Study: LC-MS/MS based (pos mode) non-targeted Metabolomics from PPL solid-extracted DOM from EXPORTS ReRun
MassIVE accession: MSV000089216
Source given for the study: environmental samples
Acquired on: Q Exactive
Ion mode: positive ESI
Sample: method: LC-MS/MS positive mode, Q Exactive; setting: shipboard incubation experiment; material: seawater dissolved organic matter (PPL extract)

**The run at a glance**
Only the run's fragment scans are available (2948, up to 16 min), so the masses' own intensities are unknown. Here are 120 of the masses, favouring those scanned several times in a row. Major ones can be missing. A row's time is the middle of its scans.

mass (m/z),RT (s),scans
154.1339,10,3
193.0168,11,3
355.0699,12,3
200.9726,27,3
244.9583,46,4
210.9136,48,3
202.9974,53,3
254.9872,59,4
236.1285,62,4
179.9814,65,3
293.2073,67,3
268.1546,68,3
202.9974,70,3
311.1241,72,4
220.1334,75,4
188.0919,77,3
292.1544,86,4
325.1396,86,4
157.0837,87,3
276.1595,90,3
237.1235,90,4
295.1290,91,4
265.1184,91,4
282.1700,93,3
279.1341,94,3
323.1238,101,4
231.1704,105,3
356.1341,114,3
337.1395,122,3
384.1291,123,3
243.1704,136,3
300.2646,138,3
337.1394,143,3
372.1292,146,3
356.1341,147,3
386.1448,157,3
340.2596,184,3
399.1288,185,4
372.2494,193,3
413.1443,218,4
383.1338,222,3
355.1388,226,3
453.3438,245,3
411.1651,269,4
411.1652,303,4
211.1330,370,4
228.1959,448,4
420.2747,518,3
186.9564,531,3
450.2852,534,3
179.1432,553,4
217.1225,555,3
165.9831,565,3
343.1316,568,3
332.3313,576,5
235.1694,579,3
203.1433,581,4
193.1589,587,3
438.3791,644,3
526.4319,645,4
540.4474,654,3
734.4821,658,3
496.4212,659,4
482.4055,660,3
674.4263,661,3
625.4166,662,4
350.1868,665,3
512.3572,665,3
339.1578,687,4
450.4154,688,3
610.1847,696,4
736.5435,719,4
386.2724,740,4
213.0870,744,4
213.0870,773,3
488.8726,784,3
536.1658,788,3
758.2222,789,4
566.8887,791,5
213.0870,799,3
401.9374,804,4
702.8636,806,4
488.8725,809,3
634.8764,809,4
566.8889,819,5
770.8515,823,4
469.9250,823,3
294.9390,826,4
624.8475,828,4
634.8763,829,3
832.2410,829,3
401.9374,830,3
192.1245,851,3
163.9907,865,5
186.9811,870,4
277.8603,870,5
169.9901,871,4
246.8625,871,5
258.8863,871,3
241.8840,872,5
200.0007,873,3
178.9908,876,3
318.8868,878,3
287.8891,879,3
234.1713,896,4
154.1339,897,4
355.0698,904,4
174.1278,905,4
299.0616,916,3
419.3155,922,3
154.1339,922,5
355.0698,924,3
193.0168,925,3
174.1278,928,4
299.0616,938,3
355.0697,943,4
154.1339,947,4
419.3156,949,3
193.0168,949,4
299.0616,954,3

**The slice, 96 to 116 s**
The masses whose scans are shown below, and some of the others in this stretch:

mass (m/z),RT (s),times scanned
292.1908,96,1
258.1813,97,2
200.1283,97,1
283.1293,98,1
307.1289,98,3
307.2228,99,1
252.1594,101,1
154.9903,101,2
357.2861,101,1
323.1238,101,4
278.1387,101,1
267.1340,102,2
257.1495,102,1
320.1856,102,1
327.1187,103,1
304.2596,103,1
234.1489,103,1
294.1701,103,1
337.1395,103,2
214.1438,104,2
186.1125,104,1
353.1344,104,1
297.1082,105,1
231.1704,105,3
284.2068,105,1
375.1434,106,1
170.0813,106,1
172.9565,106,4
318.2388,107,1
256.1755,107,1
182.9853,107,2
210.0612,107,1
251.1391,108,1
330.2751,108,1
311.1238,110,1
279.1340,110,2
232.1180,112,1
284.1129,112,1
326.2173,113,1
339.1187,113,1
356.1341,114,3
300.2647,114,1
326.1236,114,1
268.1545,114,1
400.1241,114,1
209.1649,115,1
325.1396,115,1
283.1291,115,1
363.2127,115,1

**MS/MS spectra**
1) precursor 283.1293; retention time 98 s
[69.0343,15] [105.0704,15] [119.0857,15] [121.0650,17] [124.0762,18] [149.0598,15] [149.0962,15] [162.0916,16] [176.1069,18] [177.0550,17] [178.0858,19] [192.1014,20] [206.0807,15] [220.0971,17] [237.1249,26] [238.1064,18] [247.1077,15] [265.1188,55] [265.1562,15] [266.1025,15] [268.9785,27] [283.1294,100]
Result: Tentative composition C13H19N2O5+. Confidence 0.55.
Fragment ions: 69.0343 C4H5O+; 105.0704 C8H9+; 119.0857 C9H11+; 121.0650 C8H9O+; 124.0762 C7H10NO+; 149.0598 C9H9O2+; 149.0962 C10H13O+; 162.0916 C10H12NO+; 176.1069 C11H14NO+; 177.0550 C10H9O3+; 178.0858 C10H12NO2+; 220.0971 C12H14NO3+ loss of CH5NO2; 237.1249 C12H17N2O3+ loss of CH2O2; 247.1077 C13H15N2O3+ loss of 2 H2O; 265.1188 C13H17N2O4+ loss of H2O; 266.1025 C13H16NO5+ loss of NH3; 283.1294 C13H19N2O5+ (precursor)

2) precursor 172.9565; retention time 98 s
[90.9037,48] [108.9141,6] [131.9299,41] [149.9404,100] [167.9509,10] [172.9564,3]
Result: Reads as inorganic or metal-containing ion. Confidence 0.80.

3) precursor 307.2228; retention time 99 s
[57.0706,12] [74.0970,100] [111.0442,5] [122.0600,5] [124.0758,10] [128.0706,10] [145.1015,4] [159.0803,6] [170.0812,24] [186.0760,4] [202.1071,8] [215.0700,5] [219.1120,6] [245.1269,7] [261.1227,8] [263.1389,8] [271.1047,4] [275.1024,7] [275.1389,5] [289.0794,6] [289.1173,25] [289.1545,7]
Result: Low-mass fragments fit 74.0970 C4H12N+. Formula: undetermined. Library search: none.

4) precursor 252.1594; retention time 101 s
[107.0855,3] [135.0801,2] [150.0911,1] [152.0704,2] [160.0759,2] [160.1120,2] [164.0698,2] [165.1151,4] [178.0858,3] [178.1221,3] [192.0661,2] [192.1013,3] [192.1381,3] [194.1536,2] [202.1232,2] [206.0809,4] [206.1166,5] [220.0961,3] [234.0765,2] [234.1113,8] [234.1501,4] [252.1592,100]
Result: C14H22NO3+; most likely C14H21NO3 as [M+H]+. No structure assigned. Confidence 0.83.
Fragment ions: 107.0855 C8H11+; 135.0801 C9H11O+; 150.0911 C9H12NO+; 152.0704 C8H10NO2+; 160.1120 C11H14N+ loss of C3H8O3; 165.1151 C10H15NO+•; 192.1381 C12H18NO+ loss of C2H4O2; 194.1536 C12H20NO+ loss of C2H2O2; 202.1232 C13H16NO+; 234.1501 C14H20NO2+ loss of H2O; 252.1592 C14H22NO3+ (precursor)

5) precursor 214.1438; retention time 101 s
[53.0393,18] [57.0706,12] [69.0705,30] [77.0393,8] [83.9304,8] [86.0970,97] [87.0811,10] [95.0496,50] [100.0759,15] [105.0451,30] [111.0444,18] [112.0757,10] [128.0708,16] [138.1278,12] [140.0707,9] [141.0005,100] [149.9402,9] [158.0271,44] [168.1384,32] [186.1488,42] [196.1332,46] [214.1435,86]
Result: Composition C11H20NO3+; not identified further. Confidence 1.00.
Possible structures for C11H21NO4 [M+H-H2O]+ (probability): 6-(5-hydroxypentylamino)-6-oxohexanoic acid, O=C(O)CCCCC(=O)NCCCCCO (0.16); not listed (0.84)
Fragment ions: 53.0393 C4H5+; 57.0706 C4H9+; 69.0705 C5H9+; 77.0393 C6H5+; 86.0970 C5H12N+; 87.0811 C5H11O+; 95.0496 C6H7O+; 100.0759 C5H10NO+; 111.0444 C6H7O2+; 112.0757 C6H10NO+; 128.0708 C6H10NO2+ loss of C5H10O; 138.1278 C9H16N+ loss of C2H4O3; 140.0707 C7H10NO2+ loss of C4H10O; 168.1384 C10H18NO+ loss of CH2O2; 186.1488 C10H20NO2+ loss of CO; 196.1332 C11H18NO2+ loss of H2O; 214.1435 C11H20NO3+ (precursor)

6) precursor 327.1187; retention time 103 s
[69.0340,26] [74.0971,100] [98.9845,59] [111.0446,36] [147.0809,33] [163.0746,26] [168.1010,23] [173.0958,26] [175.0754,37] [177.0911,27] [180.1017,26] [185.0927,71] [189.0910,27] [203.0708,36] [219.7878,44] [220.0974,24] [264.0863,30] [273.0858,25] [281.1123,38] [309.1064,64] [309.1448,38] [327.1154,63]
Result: Tentative composition C14H19N2O7+. Confidence 0.60.
Fragment ions: 69.0340 C4H5O+; 74.0971 C4H12N+; 111.0446 C6H7O2+; 147.0809 C10H11O+; 173.0958 C12H13O+; 175.0754 C11H11O2+; 177.0911 C11H13O2+; 180.1017 C10H14NO2+; 185.0927 C8H13N2O3+; 189.0910 C12H13O2+; 203.0708 C12H11O3+; 220.0974 C12H14NO3+; 273.0858 C11H15NO7+•

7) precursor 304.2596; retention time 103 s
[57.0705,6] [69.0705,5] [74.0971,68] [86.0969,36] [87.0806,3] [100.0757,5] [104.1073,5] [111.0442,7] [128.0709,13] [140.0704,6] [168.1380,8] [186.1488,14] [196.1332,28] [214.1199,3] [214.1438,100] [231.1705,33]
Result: Tentative composition C15H34N3O3+. This scan alone may not settle the call. Confidence 0.84.
Fragment ions: 57.0705 C4H9+; 69.0705 C5H9+; 74.0971 C4H12N+; 86.0969 C5H12N+; 100.0757 C5H10NO+; 104.1073 C5H14NO+; 111.0442 C6H7O2+; 128.0709 C6H10NO2+; 140.0704 C7H10NO2+; 186.1488 C10H20NO2+; 231.1705 C11H23N2O3+ loss of C4H11N

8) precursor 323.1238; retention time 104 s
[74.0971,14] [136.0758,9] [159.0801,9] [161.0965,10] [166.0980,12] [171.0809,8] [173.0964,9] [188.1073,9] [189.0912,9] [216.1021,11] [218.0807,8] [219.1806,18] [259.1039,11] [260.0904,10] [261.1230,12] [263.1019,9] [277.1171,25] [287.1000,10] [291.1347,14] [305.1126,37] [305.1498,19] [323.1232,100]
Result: Composition C15H19N2O6+; not identified further. This scan alone may not settle the call.

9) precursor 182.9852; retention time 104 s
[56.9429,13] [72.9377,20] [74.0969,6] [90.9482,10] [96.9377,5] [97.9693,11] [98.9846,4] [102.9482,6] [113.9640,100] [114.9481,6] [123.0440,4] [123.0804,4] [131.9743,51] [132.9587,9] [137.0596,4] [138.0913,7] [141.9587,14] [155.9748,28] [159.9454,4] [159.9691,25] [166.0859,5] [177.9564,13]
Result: Reads as inorganic or metal-containing ion. Confidence 0.80.

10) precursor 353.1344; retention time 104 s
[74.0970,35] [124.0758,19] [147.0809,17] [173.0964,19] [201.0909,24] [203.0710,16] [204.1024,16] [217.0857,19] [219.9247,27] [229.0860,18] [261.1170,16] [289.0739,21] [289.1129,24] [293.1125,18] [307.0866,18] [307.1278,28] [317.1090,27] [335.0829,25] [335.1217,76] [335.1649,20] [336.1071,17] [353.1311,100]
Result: Low-mass fragments fit 124.0758 C7H10NO+, 74.0970 C4H12N+. Formula: undetermined. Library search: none.

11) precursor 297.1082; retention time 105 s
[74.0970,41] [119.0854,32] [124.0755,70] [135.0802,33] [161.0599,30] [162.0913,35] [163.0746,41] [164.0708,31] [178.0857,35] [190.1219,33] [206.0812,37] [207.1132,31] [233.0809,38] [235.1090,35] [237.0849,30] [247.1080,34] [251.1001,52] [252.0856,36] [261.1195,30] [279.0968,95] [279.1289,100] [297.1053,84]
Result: C13H17N2O6+; most likely C13H16N2O6 as [M+H]+. No structure assigned. This scan alone may not settle the call. Confidence 0.79.
Fragment ions: 74.0970 C4H12N+; 119.0854 C9H11+; 124.0755 C7H10NO+; 135.0802 C9H11O+; 161.0599 C10H9O2+; 162.0913 C10H12NO+; 164.0708 C9H10NO2+; 206.0812 C11H12NO3+ loss of C2H5NO3; 207.1132 C11H15N2O2+ loss of C2H2O4; 235.1090 C12H15N2O3+ loss of CH2O3

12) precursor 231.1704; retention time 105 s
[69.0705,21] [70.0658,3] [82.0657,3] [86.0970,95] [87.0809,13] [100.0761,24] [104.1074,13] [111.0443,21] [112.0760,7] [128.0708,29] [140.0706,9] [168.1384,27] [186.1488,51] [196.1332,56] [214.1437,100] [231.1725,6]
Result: C11H23N2O3+; most likely C11H22N2O3 as [M+H]+. No structure assigned. Confidence 0.73. Class: Fatty Acyls.
Possible structures for C11H22N2O3 [M+H]+ (probability): NC(=O)CCCCC(=O)NCCCCCO (in silico) (0.14); not listed (0.86)
Fragment ions: 69.0705 C5H9+; 86.0970 C5H12N+; 87.0809 C5H11O+; 100.0761 C5H10NO+; 104.1074 C5H14NO+; 111.0443 C6H7O2+; 112.0760 C6H10NO+; 128.0708 C6H10NO2+; 168.1384 C10H18NO+ loss of CH5NO2; 186.1488 C10H20NO2+ loss of CH3NO; 196.1332 C11H18NO2+ loss of H2O + NH3; 214.1437 C11H20NO3+ loss of NH3; 231.1725 C11H23N2O3+ (precursor)

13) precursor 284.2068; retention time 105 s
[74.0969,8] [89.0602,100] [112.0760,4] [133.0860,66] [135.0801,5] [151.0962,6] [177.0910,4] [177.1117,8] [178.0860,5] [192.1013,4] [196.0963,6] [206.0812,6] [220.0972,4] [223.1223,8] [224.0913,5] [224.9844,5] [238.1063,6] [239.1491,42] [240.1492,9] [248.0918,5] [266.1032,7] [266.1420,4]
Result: C12H30NO6+; most likely C12H26O6 as [M+NH4]+. No structure assigned. Confidence 0.88.
Fragment ions: 89.0602 C4H9O2+; 133.0860 C6H13O3+; 135.0801 C9H11O+; 151.0962 C6H15O4+; 239.1491 C10H23O6+ loss of C2H7N

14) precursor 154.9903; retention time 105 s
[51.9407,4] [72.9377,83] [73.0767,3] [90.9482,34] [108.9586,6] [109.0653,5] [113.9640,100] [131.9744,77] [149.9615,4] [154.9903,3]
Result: Reads as inorganic or metal-containing ion. Confidence 0.80.

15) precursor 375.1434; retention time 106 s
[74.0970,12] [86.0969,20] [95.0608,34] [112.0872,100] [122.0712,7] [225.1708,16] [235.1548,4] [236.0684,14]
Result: Low-mass fragments fit 112.0872 C5H10N3+, 95.0608 C5H7N2+, 86.0969 C5H12N+, 74.0970 C4H12N+. Formula: undetermined. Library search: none.

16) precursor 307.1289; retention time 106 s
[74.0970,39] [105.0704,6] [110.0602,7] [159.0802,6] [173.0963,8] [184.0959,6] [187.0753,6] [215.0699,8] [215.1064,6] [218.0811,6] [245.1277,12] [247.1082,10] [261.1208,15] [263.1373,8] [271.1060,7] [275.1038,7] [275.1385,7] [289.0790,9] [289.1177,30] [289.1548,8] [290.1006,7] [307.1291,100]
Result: Tentative composition C15H19N2O5+. Confidence 0.80.
Fragment ions: 74.0970 C4H12N+; 105.0704 C8H9+; 110.0602 C6H8NO+; 159.0802 C11H11O+; 173.0963 C12H13O+; 187.0753 C12H11O2+; 215.1064 C14H15O2+ loss of CH4N2O3; 218.0811 C12H12NO3+ loss of C3H7NO2; 247.1082 C13H15N2O3+ loss of C2H4O2; 275.1038 C14H15N2O4+ loss of CH4O; 307.1291 C15H19N2O5+ (precursor)

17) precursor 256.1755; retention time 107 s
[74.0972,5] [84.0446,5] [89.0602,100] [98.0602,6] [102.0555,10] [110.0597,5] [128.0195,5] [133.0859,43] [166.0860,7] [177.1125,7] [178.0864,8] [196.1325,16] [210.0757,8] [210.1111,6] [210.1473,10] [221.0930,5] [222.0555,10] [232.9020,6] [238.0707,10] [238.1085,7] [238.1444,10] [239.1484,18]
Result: Tentatively pentaethylene glycol, OCCOCCOCCOCCOCCO (C10H22O6, [M+NH4]+). Confidence 0.56. Class: Organooxygen compounds.
Possible structures for C10H22O6 [M+NH4]+ (probability): pentaethylene glycol, OCCOCCOCCOCCOCCO (0.56); not listed (0.44)
Fragment ions: 89.0602 C4H9O2+; 133.0859 C6H13O3+; 177.1125 C8H17O4+

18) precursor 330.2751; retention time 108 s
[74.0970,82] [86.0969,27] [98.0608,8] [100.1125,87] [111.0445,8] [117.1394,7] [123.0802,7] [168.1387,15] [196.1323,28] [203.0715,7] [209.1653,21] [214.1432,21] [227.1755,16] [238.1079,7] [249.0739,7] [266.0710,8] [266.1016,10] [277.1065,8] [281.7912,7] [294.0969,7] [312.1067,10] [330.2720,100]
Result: Low-mass fragments fit 168.1387 C10H18NO+, 117.1394 C6H17N2+, 111.0445 C6H7O2+, 100.1125 C6H14N+, 98.0608 C5H8NO+, 86.0969 C5H12N+, 74.0970 C4H12N+. Formula: undetermined. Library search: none.

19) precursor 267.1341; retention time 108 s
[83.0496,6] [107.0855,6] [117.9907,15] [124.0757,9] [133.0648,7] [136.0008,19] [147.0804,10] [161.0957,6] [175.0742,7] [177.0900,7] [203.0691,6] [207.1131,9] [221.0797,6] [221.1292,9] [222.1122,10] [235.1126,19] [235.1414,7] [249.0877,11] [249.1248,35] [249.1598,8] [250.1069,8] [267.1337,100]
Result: Tentative composition C13H19N2O4+. Confidence 0.84.
Possible structures for C13H18N2O4 [M+H]+ (probability): COc1cc(OC)nc(C2CCCCC2C(=O)O)n1 (0.19); not listed (0.81)
Fragment ions: 83.0496 C5H7O+; 107.0855 C8H11+; 124.0757 C7H10NO+; 133.0648 C9H9O+; 147.0804 C10H11O+; 161.0957 C11H13O+; 207.1131 C11H15N2O2+ loss of C2H4O2; 221.1292 C12H17N2O2+ loss of CH2O2; 222.1122 C12H16NO3+ loss of CH3NO; 249.1248 C13H17N2O3+ loss of H2O; 267.1337 C13H19N2O4+ (precursor)

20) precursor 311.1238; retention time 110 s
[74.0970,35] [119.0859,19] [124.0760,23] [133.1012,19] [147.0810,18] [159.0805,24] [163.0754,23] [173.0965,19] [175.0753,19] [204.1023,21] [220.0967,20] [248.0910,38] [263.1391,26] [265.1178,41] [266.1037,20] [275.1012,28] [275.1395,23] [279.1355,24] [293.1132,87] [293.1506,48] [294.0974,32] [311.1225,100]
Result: Precursor loses NH3 to 294.0974, H2O to 293.1132, CH3NO to 266.1037. Low-mass fragments fit 159.0805 C11H11O+, 133.1012 C10H13+, 124.0760 C7H10NO+, 119.0859 C9H11+, 74.0970 C4H12N+. Formula: undetermined. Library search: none.

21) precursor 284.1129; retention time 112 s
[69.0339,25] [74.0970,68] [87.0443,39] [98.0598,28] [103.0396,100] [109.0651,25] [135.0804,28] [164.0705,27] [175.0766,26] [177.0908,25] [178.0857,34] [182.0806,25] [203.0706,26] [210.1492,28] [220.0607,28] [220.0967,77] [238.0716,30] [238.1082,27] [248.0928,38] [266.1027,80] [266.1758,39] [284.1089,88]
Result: C13H18NO6+; most likely C13H17NO6 as [M+H]+. No structure assigned. Confidence 0.87.
Possible structures for C13H17NO6 [M+H]+ (probability): CC(O)C(NC(Cc1ccc(O)cc1)C(=O)O)C(=O)O (0.10); COc1ncc(C)cc1CCC(O)(CC(=O)O)C(=O)O (0.06); O=C(O)CCCNC(Cc1ccc(O)c(O)c1)C(=O)O (in silico) (0.05); O=C(O)CCC(NCCc1ccc(O)c(O)c1)C(=O)O (in silico) (0.03); not listed (0.76)
Fragment ions: 69.0339 C4H5O+; 74.0970 C4H12N+; 87.0443 C4H7O2+; 98.0598 C5H8NO+; 103.0396 C4H7O3+; 109.0651 C7H9O+; 135.0804 C9H11O+; 164.0705 C9H10NO2+; 175.0766 C11H11O2+; 177.0908 C11H13O2+; 203.0706 C12H11O3+; 220.0607 C11H10NO4+; 220.0967 C12H14NO3+ loss of CH2O2 + H2O; 238.0716 C11H12NO5+ loss of C2H6O; 238.1082 C12H16NO4+ loss of CH2O2; 248.0928 C13H14NO4+ loss of 2 H2O; 266.1027 C13H16NO5+ loss of H2O

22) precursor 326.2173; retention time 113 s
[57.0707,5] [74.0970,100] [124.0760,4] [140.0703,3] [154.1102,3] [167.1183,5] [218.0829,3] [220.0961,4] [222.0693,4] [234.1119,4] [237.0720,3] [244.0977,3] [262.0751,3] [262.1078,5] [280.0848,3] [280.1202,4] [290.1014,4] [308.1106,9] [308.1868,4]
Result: Low-mass fragments fit 74.0970 C4H12N+. Ranked ion formulas (unconfirmed): C14H32NO7+, score 0.11. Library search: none.

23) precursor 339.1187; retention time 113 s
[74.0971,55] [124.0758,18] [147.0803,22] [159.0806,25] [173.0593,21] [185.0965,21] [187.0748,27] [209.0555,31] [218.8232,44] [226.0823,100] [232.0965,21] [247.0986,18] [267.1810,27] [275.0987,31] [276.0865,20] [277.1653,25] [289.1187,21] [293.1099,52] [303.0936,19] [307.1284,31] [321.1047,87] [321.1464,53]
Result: Tentative composition C15H19N2O7+. This scan alone may not settle the call.

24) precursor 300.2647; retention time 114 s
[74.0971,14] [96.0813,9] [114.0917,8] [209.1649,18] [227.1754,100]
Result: Tentative composition C16H34N3O2+. Confidence 0.67.
Fragment ions: 74.0971 C4H12N+; 96.0813 C6H10N+; 114.0917 C6H12NO+; 227.1754 C12H23N2O2+ loss of C4H11N

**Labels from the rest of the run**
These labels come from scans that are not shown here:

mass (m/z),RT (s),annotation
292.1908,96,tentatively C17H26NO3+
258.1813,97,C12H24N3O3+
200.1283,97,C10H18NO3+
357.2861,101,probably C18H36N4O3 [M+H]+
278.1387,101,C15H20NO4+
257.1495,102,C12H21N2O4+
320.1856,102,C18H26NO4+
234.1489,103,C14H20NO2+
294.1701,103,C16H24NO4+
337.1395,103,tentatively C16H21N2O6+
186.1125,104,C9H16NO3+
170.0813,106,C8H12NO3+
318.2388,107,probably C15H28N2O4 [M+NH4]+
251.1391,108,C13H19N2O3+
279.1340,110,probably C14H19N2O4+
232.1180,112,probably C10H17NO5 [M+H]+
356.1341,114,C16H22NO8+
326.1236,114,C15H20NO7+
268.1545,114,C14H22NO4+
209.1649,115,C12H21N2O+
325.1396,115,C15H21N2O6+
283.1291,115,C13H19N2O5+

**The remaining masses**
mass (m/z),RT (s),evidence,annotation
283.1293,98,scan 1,tentatively C13H19N2O5+
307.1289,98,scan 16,tentatively C15H19N2O5+
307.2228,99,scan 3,unlabelled
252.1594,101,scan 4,probably C14H21NO3 [M+H]+
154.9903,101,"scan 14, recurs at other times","probably an inorganic or metal-containing ion (perhaps background, or a peak's tail)"
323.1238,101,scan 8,probably C15H19N2O6+
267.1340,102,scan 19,tentatively C13H19N2O4+
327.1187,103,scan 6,tentatively C14H19N2O7+
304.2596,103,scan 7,tentatively C15H34N3O3+
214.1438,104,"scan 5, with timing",probably [M+H-NH3]+ of the molecule that gives 231.1704 (C11H22N2O3)
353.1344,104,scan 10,unlabelled
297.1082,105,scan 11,probably C13H16N2O6 [M+H]+
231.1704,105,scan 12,probably C11H22N2O3 [M+H]+
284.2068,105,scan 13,"probably C12H26O6 [M+NH4]+, in a PEG-type series, so probably a contaminant"
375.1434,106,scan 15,unlabelled
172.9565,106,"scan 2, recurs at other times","probably an inorganic or metal-containing ion (perhaps background, or a peak's tail)"
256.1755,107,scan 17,"tentatively pentaethylene glycol, C10H22O6 [M+NH4]+, usually a lab contaminant"
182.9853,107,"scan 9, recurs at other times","probably an inorganic or metal-containing ion (perhaps background, or a peak's tail)"
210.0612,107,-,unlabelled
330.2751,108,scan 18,unlabelled
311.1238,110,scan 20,unlabelled
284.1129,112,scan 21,probably C13H17NO6 [M+H]+
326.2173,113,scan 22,unlabelled
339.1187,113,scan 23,tentatively C15H19N2O7+
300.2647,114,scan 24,tentatively C16H34N3O2+
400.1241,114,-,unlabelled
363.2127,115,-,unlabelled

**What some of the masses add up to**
- At 105 s, 2 masses probably come from one molecule, C11H22N2O3: 231.1704 [M+H]+ and 214.1438 [M+H-NH3]+.